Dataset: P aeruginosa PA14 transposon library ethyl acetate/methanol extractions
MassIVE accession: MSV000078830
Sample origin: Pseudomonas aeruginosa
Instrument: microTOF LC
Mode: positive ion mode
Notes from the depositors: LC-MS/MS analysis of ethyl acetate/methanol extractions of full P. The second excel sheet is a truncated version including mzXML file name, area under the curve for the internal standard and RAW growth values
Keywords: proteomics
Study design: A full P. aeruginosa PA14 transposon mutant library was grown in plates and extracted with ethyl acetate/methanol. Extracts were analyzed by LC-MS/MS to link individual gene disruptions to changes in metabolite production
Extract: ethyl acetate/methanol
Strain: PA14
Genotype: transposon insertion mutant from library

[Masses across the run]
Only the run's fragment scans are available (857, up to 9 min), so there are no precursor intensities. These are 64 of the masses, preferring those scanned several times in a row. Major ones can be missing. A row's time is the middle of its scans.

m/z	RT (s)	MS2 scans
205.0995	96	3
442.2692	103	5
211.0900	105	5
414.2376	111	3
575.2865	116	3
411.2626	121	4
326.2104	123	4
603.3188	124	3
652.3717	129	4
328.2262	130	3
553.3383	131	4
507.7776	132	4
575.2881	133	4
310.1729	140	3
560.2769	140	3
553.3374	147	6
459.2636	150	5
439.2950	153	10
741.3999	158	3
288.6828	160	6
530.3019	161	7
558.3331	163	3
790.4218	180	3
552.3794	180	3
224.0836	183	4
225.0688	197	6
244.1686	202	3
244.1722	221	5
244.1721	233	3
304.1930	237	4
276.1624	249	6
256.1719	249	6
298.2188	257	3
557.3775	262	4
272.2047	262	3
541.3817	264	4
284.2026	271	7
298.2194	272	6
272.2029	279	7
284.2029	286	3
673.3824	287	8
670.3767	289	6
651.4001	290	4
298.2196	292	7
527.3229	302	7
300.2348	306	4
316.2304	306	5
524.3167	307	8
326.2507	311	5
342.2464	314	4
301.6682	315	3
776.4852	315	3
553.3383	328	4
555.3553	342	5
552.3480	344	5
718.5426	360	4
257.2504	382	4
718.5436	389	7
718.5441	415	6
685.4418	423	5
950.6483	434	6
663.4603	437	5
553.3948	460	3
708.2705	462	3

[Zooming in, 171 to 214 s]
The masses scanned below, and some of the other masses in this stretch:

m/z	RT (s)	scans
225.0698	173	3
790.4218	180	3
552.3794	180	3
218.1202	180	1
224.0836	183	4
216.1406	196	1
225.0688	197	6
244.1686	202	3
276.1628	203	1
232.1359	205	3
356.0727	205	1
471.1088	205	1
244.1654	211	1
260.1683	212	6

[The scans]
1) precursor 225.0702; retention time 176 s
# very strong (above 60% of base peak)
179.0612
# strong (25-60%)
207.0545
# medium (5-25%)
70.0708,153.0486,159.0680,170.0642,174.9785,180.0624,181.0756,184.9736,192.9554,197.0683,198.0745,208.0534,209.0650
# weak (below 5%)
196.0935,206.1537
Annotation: Likely calcium adduct ion: CaC9H15NO3+. This scan alone may not settle the call. Confidence 0.52.

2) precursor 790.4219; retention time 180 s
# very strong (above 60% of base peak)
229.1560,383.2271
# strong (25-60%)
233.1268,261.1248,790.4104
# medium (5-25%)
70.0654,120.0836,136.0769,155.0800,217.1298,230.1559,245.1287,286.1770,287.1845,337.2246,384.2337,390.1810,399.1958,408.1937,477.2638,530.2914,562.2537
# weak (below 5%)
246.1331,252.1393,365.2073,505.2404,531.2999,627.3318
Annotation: Tentatively CCC(C)C(NC(=O)C1CCCN1C(=O)CNC(=O)C1CCCN1C(=O)C(Cc1ccccc1)NC(=O)C1CCCN1C(=O)C(N)Cc1ccc(O)cc1)C(=O)O or a related isomer (C41H55N7O9, [M+H]+). Confidence 0.69.
Fragment ions: 790.4104: C41H56N7O9+ precursor | 245.1287: C14H17N2O2+ | 230.1559: C15H20NO+ | 217.1298: C8H17N4O3+ | 136.0769: C8H10NO+ | 70.0654: C4H8N+

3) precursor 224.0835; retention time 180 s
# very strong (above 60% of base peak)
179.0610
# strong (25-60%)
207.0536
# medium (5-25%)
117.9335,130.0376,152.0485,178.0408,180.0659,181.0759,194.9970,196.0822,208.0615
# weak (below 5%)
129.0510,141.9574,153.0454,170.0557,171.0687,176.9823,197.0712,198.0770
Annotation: Ion C13H10N3O+, likely [M+H]+ of C13H9N3O; structure open. Confidence 0.90.
Candidates for C13H9N3O [M+H]+, with the chance of each: phenazine-1-carboxamide, NC(=O)c1cccc2nc3ccccc3nc12 (0.44) | not listed (0.56)
Fragment ions: 207.0536: C13H7N2O+ (loss of NH3) | 197.0712: C12H9N2O+ (loss of HCN) | 181.0759: C12H9N2+ (loss of HNCO) | 179.0610: C12H7N2+ (loss of CH3NO) | 152.0485: C11H6N+ (loss of C2H4N2O)

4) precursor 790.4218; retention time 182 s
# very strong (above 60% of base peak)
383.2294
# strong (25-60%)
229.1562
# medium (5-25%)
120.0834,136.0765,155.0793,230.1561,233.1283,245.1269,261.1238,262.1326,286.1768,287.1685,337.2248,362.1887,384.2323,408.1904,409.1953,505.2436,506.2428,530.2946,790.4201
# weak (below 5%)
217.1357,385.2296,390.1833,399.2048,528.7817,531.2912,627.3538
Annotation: Tentatively CCC(C)C(NC(=O)C1CCCN1C(=O)CNC(=O)C1CCCN1C(=O)C(Cc1ccccc1)NC(=O)C1CCCN1C(=O)C(N)Cc1ccc(O)cc1)C(=O)O or a related isomer (C41H55N7O9, [M+H]+). Confidence 0.68.
Fragment ions: 790.4201: C41H56N7O9+ precursor | 261.1238: C14H17N2O3+ | 233.1283: C13H17N2O2+ | 230.1561: C15H20NO+ | 217.1357: C13H17N2O+ | 136.0765: C8H10NO+

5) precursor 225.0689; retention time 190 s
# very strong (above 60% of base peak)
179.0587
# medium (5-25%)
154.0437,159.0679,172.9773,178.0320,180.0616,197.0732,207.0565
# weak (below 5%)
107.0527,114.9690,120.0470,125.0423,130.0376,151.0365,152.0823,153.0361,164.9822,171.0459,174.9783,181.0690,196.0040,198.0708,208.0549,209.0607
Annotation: Likely phenazine-1-carboxylic acid, O=C(O)c1cccc2nc3ccccc3nc12 (C13H8N2O2, [M+H]+). This scan alone may not settle the call. Confidence 0.72.
Candidates for C13H8N2O2 [M+H]+, with the chance of each: phenazine-1-carboxylic acid, O=C(O)c1cccc2nc3ccccc3nc12 (0.72) | not listed (0.28)
Fragment ions: 207.0565: C13H7N2O+ (loss of H2O) | 197.0732: C12H9N2O+ (loss of CO) | 179.0587: C12H7N2+ (loss of CH2O2)

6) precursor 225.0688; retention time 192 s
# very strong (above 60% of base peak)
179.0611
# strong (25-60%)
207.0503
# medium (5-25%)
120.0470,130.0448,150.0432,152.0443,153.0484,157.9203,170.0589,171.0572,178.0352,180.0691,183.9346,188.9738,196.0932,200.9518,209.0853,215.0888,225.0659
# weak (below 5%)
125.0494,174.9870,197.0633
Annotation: Tentatively phenazine-1-carboxylic acid, O=C(O)c1cccc2nc3ccccc3nc12 (C13H8N2O2, [M+H]+). This scan alone may not settle the call. Confidence 0.63.
Candidates for C13H8N2O2 [M+H]+, with the chance of each: phenazine-1-carboxylic acid, O=C(O)c1cccc2nc3ccccc3nc12 (0.63) | not listed (0.37)
Fragment ions: 225.0659: C13H9N2O2+ precursor | 179.0611: C12H7N2+ (loss of CH2O2) | 171.0572: C10H7N2O+ (loss of C3H2O) | 170.0589: C11H8NO+ (loss of C2HNO)

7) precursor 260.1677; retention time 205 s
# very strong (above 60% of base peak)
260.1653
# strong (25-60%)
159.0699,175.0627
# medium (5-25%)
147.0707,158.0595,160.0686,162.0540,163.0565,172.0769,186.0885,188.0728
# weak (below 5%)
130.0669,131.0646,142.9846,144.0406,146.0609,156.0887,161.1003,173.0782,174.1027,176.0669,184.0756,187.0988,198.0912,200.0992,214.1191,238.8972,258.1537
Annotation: Likely calcium adduct ion: CaC15H26N+. Confidence 0.70.

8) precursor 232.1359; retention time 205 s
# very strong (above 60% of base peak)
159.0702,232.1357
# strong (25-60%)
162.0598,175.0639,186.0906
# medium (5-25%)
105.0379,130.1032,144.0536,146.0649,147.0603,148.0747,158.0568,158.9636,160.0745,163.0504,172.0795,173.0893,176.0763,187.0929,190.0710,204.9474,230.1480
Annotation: Ion formula probably C14H18NO2+. This scan alone may not settle the call. Much of the strong signal is not assigned to this ion.

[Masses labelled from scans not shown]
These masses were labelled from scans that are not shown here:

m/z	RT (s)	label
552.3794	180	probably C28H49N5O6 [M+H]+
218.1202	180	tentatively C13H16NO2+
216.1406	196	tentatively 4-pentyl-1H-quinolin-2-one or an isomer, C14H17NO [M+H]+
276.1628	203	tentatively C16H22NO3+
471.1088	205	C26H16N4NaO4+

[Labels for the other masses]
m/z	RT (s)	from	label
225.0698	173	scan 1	probably a calcium adduct ion
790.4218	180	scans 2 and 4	tentatively CCC(C)C(NC(=O)C1CCCN1C(=O)CNC(=O)C1CCCN1C(=O)C(Cc1ccccc1)NC(=O)C1CCCN1C(=O)C(N)Cc1ccc(O)cc1)C(=O)O or an isomer, C41H55N7O9 [M+H]+
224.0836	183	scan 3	probably C13H9N3O [M+H]+
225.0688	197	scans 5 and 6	likely phenazine-1-carboxylic acid, C13H8N2O2 [M+H]+
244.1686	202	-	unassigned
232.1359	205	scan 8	tentatively C14H18NO2+ (the spectrum may be mixed)
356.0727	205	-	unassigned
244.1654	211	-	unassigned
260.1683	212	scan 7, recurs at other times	probably a calcium adduct ion (perhaps background, or a peak's tail)